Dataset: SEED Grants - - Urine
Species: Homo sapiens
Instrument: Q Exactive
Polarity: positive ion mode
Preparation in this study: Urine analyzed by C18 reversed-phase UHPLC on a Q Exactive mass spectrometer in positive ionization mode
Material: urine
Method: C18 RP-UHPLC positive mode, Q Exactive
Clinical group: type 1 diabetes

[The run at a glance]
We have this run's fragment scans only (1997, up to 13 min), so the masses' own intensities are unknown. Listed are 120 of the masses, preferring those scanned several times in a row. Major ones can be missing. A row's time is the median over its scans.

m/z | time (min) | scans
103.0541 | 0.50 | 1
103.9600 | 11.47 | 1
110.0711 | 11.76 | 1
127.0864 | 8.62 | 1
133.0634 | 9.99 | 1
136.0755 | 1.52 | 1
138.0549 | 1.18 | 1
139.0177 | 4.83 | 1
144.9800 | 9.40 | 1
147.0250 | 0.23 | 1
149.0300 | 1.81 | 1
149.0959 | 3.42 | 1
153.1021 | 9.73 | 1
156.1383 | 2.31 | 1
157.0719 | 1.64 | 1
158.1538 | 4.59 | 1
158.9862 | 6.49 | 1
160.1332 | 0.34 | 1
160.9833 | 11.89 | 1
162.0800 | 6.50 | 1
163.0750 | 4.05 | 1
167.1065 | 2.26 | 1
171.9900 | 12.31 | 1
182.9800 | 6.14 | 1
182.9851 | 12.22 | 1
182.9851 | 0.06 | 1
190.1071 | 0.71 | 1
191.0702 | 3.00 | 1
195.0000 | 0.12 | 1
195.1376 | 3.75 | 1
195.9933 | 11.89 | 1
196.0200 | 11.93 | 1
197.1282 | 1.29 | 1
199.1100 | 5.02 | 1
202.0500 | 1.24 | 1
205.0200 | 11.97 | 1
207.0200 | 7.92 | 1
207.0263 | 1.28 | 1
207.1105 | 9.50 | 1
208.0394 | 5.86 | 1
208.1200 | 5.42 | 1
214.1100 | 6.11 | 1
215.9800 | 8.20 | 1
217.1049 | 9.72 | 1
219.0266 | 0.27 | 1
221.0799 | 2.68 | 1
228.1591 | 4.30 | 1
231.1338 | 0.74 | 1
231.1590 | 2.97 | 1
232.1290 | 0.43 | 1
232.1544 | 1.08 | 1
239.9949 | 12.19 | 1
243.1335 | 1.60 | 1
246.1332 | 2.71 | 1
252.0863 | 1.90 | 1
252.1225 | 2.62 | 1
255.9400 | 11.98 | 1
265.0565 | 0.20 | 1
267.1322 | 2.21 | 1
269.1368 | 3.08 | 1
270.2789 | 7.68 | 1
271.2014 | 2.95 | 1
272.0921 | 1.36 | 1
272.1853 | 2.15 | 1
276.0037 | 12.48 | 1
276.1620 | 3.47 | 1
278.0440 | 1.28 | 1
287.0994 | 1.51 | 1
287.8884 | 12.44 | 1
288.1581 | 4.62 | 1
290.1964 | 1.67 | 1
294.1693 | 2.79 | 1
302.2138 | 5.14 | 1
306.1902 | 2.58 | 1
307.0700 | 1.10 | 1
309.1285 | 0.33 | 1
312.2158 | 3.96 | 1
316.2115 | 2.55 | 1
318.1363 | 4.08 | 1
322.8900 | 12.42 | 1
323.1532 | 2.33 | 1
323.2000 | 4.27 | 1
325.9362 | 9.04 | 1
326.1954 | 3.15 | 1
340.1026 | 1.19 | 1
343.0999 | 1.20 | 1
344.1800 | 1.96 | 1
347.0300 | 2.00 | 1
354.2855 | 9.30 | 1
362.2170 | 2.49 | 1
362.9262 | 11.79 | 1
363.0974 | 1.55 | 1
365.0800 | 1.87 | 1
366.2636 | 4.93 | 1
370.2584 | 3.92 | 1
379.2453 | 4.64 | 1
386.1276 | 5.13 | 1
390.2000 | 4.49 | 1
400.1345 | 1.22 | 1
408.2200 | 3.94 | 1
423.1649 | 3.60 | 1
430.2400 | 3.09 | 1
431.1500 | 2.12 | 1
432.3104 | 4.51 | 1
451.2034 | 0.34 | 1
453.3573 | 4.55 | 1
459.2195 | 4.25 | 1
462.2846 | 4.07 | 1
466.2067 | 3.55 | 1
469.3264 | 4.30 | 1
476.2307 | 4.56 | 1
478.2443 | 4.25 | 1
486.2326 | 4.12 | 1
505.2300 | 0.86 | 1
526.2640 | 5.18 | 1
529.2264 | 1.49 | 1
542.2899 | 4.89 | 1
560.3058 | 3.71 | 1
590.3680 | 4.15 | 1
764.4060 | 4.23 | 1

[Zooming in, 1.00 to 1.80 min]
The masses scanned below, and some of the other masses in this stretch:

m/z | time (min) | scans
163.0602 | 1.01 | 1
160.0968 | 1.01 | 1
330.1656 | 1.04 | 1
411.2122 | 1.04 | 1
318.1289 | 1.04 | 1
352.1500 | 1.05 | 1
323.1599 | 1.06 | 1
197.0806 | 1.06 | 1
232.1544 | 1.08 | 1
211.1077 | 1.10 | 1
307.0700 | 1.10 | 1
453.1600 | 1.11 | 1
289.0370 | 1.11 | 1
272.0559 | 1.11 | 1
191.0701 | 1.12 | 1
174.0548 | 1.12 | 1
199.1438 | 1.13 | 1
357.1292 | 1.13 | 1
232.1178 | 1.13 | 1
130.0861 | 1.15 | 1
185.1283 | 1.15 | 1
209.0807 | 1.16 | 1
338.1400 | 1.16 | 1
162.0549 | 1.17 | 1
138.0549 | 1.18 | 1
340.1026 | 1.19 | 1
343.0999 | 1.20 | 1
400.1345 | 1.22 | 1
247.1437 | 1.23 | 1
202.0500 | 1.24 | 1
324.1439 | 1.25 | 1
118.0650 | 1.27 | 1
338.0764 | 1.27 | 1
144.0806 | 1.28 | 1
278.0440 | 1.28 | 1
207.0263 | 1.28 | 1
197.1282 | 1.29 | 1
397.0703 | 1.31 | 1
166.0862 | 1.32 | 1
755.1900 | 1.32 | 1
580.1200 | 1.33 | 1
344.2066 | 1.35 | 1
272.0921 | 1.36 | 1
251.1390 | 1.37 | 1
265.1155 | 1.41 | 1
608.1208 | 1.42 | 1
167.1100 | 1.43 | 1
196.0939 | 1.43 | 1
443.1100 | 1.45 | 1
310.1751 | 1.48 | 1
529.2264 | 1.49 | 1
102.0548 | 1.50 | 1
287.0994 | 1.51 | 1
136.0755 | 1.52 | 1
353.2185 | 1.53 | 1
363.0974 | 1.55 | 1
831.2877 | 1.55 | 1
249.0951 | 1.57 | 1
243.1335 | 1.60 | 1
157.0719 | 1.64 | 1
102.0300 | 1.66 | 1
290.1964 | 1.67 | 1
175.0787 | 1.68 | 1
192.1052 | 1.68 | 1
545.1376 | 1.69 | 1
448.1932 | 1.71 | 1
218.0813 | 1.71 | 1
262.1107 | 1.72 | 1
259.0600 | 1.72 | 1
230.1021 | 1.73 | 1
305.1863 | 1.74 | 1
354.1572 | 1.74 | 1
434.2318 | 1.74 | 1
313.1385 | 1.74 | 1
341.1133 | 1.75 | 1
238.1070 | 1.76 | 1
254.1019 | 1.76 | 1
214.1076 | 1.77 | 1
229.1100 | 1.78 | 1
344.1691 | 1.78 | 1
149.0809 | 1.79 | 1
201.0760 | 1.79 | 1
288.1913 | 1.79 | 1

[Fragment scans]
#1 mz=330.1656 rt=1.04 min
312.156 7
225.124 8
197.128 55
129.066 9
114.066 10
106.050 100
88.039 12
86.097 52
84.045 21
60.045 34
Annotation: The ion is C14H24N3O6+. (p = 1.00). Class: Carboxylic acids and derivatives.
Peak formulas, by exact mass: 60.045: C2H6NO+; 84.045: C4H6NO+; 86.097: C5H12N+; 88.039: C3H6NO2+; 106.050: C3H8NO3+; 114.066: C4H8N3O+; 129.066: C5H9N2O2+; 197.128: C10H17N2O2+; 225.124: C11H17N2O3+; 312.156: C14H22N3O5+
Possible structures (probability): Glu-Leu-Ser, CC(C)CC(NC(=O)C(N)CCC(=O)O)C(=O)NC(CO)C(=O)O as [M+H-H2O]+, p=0.12; CC(C)CC(NC(=O)C1CCC(=O)N1)C(=O)NC(CO)C(=O)O as [M+H]+ (in silico), p=0.07; Glu-Ile-Ser, CCC(C)C(NC(=O)C(N)CCC(=O)O)C(=O)NC(CO)C(=O)O as [M+H-H2O]+, p=0.04; other, p=0.77

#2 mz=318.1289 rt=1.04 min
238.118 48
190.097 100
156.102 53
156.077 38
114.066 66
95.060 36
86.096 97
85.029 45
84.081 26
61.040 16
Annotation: Level 4: C12H19N3O7 | [M+H]+.
Peak formulas, by exact mass: 84.081: C5H10N+; 85.029: C4H5O2+; 86.096: C5H12N+; 95.060: C5H7N2+; 114.066: C4H8N3O+; 156.077: C6H10N3O2+; 156.102: C8H14NO2+; 190.097: C10H12N3O+; 238.118: C11H16N3O3+

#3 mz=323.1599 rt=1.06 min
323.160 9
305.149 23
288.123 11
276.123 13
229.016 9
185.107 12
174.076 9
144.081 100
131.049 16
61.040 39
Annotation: Ion C16H23N2O5+, likely [M+H]+ of C16H22N2O5; structure open. (p = 0.93).
Peak formulas, by exact mass: 131.049: C9H7O+; 144.081: C10H10N+; 174.076: C7H12NO4+; 185.107: C12H13N2+; 276.123: C15H18NO4+; 288.123: C16H18NO4+; 305.149: C16H21N2O4+; 323.160: precursor

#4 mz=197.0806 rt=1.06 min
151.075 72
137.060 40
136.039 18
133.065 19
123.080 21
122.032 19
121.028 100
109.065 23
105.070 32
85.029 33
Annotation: Level 4: C10H13O4+.
Peak formulas, by exact mass: 85.029: C4H5O2+; 105.070: C8H9+; 109.065: C7H9O+; 121.028: C7H5O2+; 123.080: C8H11O+; 133.065: C9H9O+; 137.060: C8H9O2+; 151.075: C9H11O2+

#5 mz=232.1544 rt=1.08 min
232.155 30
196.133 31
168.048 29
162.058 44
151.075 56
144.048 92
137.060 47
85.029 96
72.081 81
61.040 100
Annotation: acylcarnitine; CAR 4:0; C11H21NO4; [M+H]+.
Peak formulas, by exact mass: 72.081: C4H10N+; 85.029: C4H5O2+; 137.060: C8H9O2+; 151.075: C9H11O2+; 196.133: C11H18NO2+; 232.155: precursor

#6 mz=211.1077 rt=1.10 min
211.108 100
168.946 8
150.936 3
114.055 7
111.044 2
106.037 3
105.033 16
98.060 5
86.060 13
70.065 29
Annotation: Ion C10H15N2O3+, likely [M+H]+ of C10H14N2O3; structure open. (p = 0.96). Class: Carboxylic acids and derivatives.
Peak formulas, by exact mass: 70.065: C4H8N+; 86.060: C4H8NO+; 98.060: C5H8NO+; 105.033: C7H5O+; 111.044: C6H7O2+; 114.055: C5H8NO2+; 211.108: precursor
Possible structures for C10H14N2O3 [M+H]+ (probability): Cyclic-Pro-hyp, O=C1C2CC(O)CN2C(=O)C2CCCN12, p=0.26; other, p=0.74

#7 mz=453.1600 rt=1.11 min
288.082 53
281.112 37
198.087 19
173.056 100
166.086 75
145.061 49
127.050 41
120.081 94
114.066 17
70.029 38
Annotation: Ion C19H25N4O9+, likely [M+H]+ of C19H24N4O9; structure open. (p = 0.97).
Peak formulas, by exact mass: 70.029: C3H4NO+; 114.066: C4H8N3O+; 120.081: C8H10N+; 127.050: C5H7N2O2+; 145.061: C5H9N2O3+; 166.086: C9H12NO2+; 173.056: C6H9N2O4+; 198.087: C8H12N3O3+; 281.112: C13H17N2O5+; 288.082: C10H14N3O7+
Possible structures for C19H24N4O9 [M+H]+ (probability): NCC(=O)NC(CC(=O)O)C(=O)NC(CC(=O)O)C(=O)NC(Cc1ccccc1)C(=O)O (in silico), p=0.07; NC(CC(=O)O)C(=O)NCC(=O)NC(CC(=O)O)C(=O)NC(Cc1ccccc1)C(=O)O (in silico), p=0.04; other, p=0.89

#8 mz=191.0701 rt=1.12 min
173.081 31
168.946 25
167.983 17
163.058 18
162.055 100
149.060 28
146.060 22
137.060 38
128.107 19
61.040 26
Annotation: Tentative composition C11H11O3+. Some main peaks are unassigned, so the spectrum may be mixed.

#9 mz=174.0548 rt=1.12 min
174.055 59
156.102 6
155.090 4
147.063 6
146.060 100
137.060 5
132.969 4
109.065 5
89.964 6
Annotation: Ion C10H8NO2+, likely [M+H]+ of C10H7NO2; structure open. (p = 0.99).
Peak formulas, by exact mass: 146.060: C9H8NO+; 174.055: precursor
Possible structures for C10H7NO2 [M+H]+ (probability): 2-quinolinecarboxylic acid, O=C(O)c1ccc2ccccc2n1, p=0.25; other, p=0.75

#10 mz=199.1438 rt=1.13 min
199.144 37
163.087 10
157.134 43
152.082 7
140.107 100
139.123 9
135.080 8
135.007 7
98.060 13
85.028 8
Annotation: The ion is C10H19N2O2+. (p = 0.99).
Peak formulas, by exact mass: 85.028: C4H5O2+; 98.060: C5H8NO+; 135.080: C9H11O+; 139.123: C8H15N2+; 140.107: C8H14NO+; 157.134: C8H17N2O+; 199.144: precursor

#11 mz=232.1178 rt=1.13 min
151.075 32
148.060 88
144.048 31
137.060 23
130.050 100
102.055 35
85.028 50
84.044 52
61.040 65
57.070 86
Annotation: Ion C10H18NO5+, likely [M+H]+ of C10H17NO5; structure open. (p = 0.98).
Peak formulas, by exact mass: 57.070: C4H9+; 84.044: C4H6NO+; 85.028: C4H5O2+; 102.055: C4H8NO2+; 130.050: C5H8NO3+; 137.060: C8H9O2+; 148.060: C5H10NO4+; 151.075: C9H11O2+
Possible structures for C10H17NO5 [M+H]+ (probability): CC(C)CC(=O)NC(CCC(=O)O)C(=O)O, p=0.19; 2-(2-methylbutanoylamino)pentanedioic acid, CCC(C)C(=O)NC(CCC(=O)O)C(=O)O, p=0.10; other, p=0.71

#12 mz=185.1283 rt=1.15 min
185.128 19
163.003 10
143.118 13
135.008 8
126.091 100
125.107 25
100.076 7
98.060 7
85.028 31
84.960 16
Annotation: Ion C9H17N2O2+, likely [M+H]+ of C9H16N2O2; structure open. (p = 0.92).
Peak formulas, by exact mass: 85.028: C4H5O2+; 98.060: C5H8NO+; 100.076: C5H10NO+; 125.107: C7H13N2+; 126.091: C7H12NO+; 143.118: C7H15N2O+; 185.128: precursor
Possible structures for C9H16N2O2 [M+H]+ (probability): N-[3-(2-oxopyrrolidin-1-yl)propyl]acetamide, CC(=O)NCCCN1CCCC1=O, p=0.48; other, p=0.52

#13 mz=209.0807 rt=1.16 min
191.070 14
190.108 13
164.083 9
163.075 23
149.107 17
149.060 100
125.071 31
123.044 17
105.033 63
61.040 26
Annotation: Ion C11H13O4+, likely [M+H]+ of C11H12O4; structure open. (p = 0.93).
Peak formulas, by exact mass: 105.033: C7H5O+; 123.044: C7H7O2+; 149.060: C9H9O2+; 163.075: C10H11O2+; 191.070: C11H11O3+

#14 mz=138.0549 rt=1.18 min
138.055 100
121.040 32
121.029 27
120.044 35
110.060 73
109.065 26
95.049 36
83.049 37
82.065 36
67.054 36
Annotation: The ion is C7H8NO2+. (p = 0.98).
Peak formulas, by exact mass: 67.054: C5H7+; 82.065: C5H8N+; 83.049: C5H7O+; 95.049: C6H7O+; 110.060: C6H8NO+; 120.044: C7H6NO+; 121.029: C7H5O2+; 138.055: precursor

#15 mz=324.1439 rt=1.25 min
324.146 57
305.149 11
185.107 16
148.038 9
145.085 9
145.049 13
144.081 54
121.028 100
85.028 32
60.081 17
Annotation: Ion C16H22NO6+, likely [M+H]+ of C16H21NO6; structure open. (p = 0.71).
Peak formulas, by exact mass: 60.081: C3H10N+; 85.028: C4H5O2+; 121.028: C7H5O2+; 144.081: C10H10N+; 145.049: C6H9O4+; 148.038: C8H6NO2+; 324.146: precursor

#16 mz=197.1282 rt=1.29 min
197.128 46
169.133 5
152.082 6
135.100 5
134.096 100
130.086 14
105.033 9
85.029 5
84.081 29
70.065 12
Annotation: The ion is C10H17N2O2+. (p = 1.00). Class: Carboxylic acids and derivatives.
Peak formulas, by exact mass: 70.065: C4H8N+; 84.081: C5H10N+; 85.029: C4H5O2+; 105.033: C7H5O+; 130.086: C6H12NO2+; 134.096: C9H12N+; 169.133: C9H17N2O+; 197.128: precursor

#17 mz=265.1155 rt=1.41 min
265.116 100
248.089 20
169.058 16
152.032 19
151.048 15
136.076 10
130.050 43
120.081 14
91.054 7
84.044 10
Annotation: Ion C11H18N2NaO4+, likely [M+Na]+ of C11H18N2O4; structure open. (p = 0.99). Class: Carboxylic acids and derivatives.
Peak formulas, by exact mass: 84.044: C4H6NO+; 91.054: C7H7+; 120.081: C8H10N+; 130.050: C5H8NO3+; 136.076: C8H10NO+; 151.048: C5H8N2NaO2+; 152.032: C5H7NNaO3+; 169.058: C5H10N2NaO3+; 248.089: C11H15NNaO4+; 265.116: precursor
Possible structures for C11H18N2O4 [M+Na]+ (probability): 5-amino-2-(hex-2-enoylamino)-5-oxopentanoic acid, CCCC=CC(=O)NC(CCC(N)=O)C(=O)O (in silico), p=0.11; other, p=0.89

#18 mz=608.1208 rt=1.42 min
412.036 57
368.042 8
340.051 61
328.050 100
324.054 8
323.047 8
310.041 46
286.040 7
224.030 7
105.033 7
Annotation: Formula candidates: C24H27NNaO16+, score 0.10.

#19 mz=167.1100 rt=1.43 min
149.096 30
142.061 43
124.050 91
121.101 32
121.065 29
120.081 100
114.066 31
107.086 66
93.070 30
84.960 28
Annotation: Not annotated.

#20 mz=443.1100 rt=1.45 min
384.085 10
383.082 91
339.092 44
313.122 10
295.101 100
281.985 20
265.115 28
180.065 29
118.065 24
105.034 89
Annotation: Fragments with one fitting formula: 118.065 C8H8N+.

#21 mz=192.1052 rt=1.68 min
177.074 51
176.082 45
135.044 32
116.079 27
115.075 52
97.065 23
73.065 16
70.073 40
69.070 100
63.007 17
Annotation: The ion is C8H18NO2S+. This scan alone may not settle the call. Some main peaks are unassigned, so the spectrum may be mixed.

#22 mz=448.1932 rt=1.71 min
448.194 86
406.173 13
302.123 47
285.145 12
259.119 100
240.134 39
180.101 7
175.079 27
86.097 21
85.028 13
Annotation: Tentatively NC1=NC2NCC(CNc3ccc(C(=O)NC(CCC(=O)O)C(=O)O)cc3)NC2C(=O)N1 (C19H25N7O6, [M+H]+). (p = 0.53). Class: Carboxylic acids and derivatives. This scan alone may not settle the call.
Peak formulas, by exact mass: 85.028: C4H5O2+; 86.097: C5H12N+; 180.101: C10H14NO2+; 240.134: C11H18N3O3+; 302.123: C14H16N5O3+; 406.173: C18H24N5O6+; 448.194: precursor
Possible structures for C19H25N7O6 [M+H]+ (probability): NC1=NC2NCC(CNc3ccc(C(=O)NC(CCC(=O)O)C(=O)O)cc3)NC2C(=O)N1, p=0.53; other, p=0.47

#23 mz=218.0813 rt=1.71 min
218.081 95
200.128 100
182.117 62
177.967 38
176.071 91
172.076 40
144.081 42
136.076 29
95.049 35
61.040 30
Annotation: The ion is C12H12NO3+.

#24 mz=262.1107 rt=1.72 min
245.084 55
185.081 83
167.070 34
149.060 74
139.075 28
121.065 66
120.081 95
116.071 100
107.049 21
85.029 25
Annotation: Tentative composition C11H20NO4S+. (p = 0.81).
Peak formulas, by exact mass: 85.029: C4H5O2+; 107.049: C7H7O+; 116.071: C5H10NO2+; 120.081: C8H10N+; 121.065: C8H9O+; 139.075: C8H11O2+; 149.060: C9H9O2+; 167.070: C9H11O3+; 185.081: C9H13O4+; 245.084: C11H17O4S+

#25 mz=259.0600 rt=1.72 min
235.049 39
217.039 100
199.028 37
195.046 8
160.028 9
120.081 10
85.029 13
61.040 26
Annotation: Fragments with one fitting formula: 85.029 C4H5O2+.

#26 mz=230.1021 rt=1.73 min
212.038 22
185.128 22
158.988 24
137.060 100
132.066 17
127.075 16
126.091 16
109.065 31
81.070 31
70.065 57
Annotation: Tentatively the lipid FA 8:2;O2 amide of glycine (C10H15NO5, [M+H]+). (p = 0.69).
Peak formulas, by exact mass: 70.065: C4H8N+; 81.070: C6H9+; 109.065: C7H9O+; 126.091: C7H12NO+; 127.075: C7H11O2+; 132.066: C5H10NO3+; 137.060: C8H9O2+

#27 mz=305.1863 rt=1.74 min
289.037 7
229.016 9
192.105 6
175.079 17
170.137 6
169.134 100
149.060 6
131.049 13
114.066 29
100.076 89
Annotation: Fragments with one fitting formula: 169.134 C9H17N2O+, 114.066 C4H8N3O+, 100.076 C5H10NO+.

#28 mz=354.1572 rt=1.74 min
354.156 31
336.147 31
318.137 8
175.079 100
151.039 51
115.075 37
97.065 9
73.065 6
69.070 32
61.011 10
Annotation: Ion C14H28NO7S+, likely [M+H]+ of C14H27NO7S; structure open. (p = 0.72).
Peak formulas, by exact mass: 61.011: C2H5S+; 69.070: C5H9+; 73.065: C4H9O+; 97.065: C6H9O+; 115.075: C6H11O2+; 151.039: C8H7O3+; 175.079: C8H15O2S+; 318.137: C14H24NO5S+; 336.147: C14H26NO6S+; 354.156: precursor

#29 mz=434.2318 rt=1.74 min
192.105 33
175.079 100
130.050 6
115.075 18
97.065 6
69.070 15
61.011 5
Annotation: Formula candidates: C19H36N3O6S+, score 0.61. If right, neutral C19H35N3O6S, [M+H]+. Under C19H36N3O6S+: fragments: 192.105 C8H18NO2S+, 175.079 C8H15O2S+, 130.050 C5H8NO3+, 115.075 C6H11O2+, 97.065 C6H9O+, 69.070 C5H9+, 61.011 C2H5S+.

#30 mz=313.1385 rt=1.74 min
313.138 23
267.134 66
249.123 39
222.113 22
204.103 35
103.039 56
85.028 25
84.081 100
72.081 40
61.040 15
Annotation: Ion C14H21N2O6+, likely [M+H]+ of C14H20N2O6; structure open. This scan alone may not settle the call. (p = 0.71).
Peak formulas, by exact mass: 72.081: C4H10N+; 84.081: C5H10N+; 85.028: C4H5O2+; 103.039: C4H7O3+; 204.103: C12H14NO2+; 222.113: C12H16NO3+; 249.123: C13H17N2O3+; 267.134: C13H19N2O4+; 313.138: precursor

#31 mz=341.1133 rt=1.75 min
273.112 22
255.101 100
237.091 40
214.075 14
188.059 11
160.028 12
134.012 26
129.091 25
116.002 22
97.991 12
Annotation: Reads as metal adduct ion. (p = 0.54)

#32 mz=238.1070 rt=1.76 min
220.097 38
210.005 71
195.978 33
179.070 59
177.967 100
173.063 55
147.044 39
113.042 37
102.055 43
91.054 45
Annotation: Ion C12H16NO4+, likely [M+H]+ of C12H15NO4; structure open. This scan alone may not settle the call. (p = 0.93).
Peak formulas, by exact mass: 91.054: C7H7+; 102.055: C4H8NO2+; 147.044: C9H7O2+; 179.070: C10H11O3+; 220.097: C12H14NO3+
Possible structures for C12H15NO4 [M+H]+ (probability): phenylacetylthreonine, CC(O)C(NC(=O)Cc1ccccc1)C(=O)O, p=0.18; other, p=0.82

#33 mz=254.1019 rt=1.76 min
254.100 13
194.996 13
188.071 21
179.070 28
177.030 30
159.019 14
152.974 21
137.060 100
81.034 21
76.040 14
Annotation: Tentative composition C12H16NO5+. (p = 0.50).
Peak formulas, by exact mass: 76.040: C2H6NO2+; 81.034: C5H5O+; 137.060: C8H9O2+; 179.070: C10H11O3+; 188.071: C11H10NO2+; 254.100: precursor

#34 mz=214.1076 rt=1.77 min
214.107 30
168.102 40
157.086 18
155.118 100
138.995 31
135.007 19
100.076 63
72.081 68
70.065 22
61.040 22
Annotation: Ion C10H16NO4+, likely [M+H]+ of C10H15NO4; structure open. (p = 0.75).
Peak formulas, by exact mass: 70.065: C4H8N+; 72.081: C4H10N+; 100.076: C5H10NO+; 157.086: C8H13O3+; 168.102: C9H14NO2+; 214.107: precursor

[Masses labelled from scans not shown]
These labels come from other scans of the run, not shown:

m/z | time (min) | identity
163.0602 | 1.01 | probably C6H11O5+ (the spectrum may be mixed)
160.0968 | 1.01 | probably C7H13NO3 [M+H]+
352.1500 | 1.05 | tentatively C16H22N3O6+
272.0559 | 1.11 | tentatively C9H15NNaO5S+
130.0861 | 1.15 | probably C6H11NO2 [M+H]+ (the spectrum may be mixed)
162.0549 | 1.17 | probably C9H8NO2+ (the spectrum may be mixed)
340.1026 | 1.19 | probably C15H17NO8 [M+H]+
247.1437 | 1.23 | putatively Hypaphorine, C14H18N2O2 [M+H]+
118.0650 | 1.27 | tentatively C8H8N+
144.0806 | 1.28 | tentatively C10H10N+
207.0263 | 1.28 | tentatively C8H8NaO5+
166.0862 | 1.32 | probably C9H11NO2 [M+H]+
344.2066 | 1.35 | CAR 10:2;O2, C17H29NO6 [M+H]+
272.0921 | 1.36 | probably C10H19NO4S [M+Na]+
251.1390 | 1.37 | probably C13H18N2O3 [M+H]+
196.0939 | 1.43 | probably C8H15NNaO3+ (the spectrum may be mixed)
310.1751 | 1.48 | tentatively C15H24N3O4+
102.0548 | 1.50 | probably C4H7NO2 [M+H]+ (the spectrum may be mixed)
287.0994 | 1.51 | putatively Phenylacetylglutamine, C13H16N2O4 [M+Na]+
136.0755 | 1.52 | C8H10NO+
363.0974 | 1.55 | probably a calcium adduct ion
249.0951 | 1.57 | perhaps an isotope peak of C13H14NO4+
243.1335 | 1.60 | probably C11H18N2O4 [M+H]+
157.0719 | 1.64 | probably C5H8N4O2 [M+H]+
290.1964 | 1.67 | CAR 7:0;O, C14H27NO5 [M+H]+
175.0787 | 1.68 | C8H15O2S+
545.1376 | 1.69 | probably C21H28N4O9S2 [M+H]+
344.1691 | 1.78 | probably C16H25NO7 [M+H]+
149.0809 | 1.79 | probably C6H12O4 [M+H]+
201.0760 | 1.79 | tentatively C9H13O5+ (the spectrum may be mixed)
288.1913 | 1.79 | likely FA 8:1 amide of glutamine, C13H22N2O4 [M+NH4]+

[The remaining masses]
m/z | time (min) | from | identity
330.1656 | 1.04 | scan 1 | C14H24N3O6+
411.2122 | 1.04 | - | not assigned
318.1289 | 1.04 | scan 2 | probably C12H19N3O7 [M+H]+
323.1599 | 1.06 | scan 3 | probably C16H22N2O5 [M+H]+
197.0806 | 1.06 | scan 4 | C10H13O4+
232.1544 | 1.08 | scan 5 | CAR 4:0, C11H21NO4 [M+H]+
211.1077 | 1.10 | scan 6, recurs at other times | probably C10H14N2O3 [M+H]+ (perhaps background, or a peak's tail)
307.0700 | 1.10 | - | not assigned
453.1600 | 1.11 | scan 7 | probably C19H24N4O9 [M+H]+
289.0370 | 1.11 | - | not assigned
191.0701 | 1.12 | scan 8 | tentatively C11H11O3+ (the spectrum may be mixed)
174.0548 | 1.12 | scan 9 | probably C10H7NO2 [M+H]+
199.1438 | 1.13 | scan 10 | C10H19N2O2+
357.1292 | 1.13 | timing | probably [M+NH4]+ of the molecule that gives 340.1026 (C15H17NO8)
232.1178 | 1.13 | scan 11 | probably C10H17NO5 [M+H]+
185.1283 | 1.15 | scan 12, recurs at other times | probably C9H16N2O2 [M+H]+ (perhaps background, or a peak's tail)
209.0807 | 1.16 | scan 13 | probably C11H12O4 [M+H]+
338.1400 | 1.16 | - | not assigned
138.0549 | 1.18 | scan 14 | C7H8NO2+
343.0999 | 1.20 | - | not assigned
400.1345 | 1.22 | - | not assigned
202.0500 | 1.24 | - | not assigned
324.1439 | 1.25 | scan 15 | probably C16H21NO6 [M+H]+
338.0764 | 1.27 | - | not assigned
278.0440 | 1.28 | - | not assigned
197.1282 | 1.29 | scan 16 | C10H17N2O2+
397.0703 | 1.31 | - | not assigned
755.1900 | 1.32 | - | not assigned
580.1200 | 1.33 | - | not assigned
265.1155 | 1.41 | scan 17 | probably C11H18N2O4 [M+Na]+
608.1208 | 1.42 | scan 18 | not assigned
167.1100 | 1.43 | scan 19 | not assigned
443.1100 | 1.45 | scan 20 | not assigned
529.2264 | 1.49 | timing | probably [2M+H]+ of the molecule that gives 287.0994 (putatively Phenylacetylglutamine)
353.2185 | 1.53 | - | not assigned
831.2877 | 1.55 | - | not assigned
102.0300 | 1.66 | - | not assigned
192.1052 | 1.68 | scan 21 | probably C8H18NO2S+ (the spectrum may be mixed)
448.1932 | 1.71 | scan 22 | tentatively NC1=NC2NCC(CNc3ccc(C(=O)NC(CCC(=O)O)C(=O)O)cc3)NC2C(=O)N1, C19H25N7O6 [M+H]+
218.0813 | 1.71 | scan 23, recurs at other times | probably C12H12NO3+ (perhaps background, or a peak's tail)
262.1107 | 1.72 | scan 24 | tentatively C11H20NO4S+
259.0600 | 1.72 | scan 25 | not assigned
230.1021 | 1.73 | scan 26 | tentatively FA 8:2;O2 amide of glycine, C10H15NO5 [M+H]+
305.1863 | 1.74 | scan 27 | not assigned
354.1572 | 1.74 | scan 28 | probably C14H27NO7S [M+H]+
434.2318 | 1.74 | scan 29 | not assigned
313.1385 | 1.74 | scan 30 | probably C14H20N2O6 [M+H]+
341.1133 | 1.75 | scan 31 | probably a metal adduct ion
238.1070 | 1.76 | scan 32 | probably C12H15NO4 [M+H]+
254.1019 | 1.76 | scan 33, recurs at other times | tentatively C12H16NO5+ (perhaps background, or a peak's tail)
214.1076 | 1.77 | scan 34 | probably C10H15NO4 [M+H]+
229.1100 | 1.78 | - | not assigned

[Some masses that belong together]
- At 1.19 min, 2 masses probably come from one molecule, C15H17NO8: 340.1026 [M+H]+ and 357.1292 [M+NH4]+.
- At 1.51 min, 2 masses probably come from one molecule, putatively Phenylacetylglutamine (C13H16N2O4): 287.0994 [M+Na]+ and 529.2264 [2M+H]+.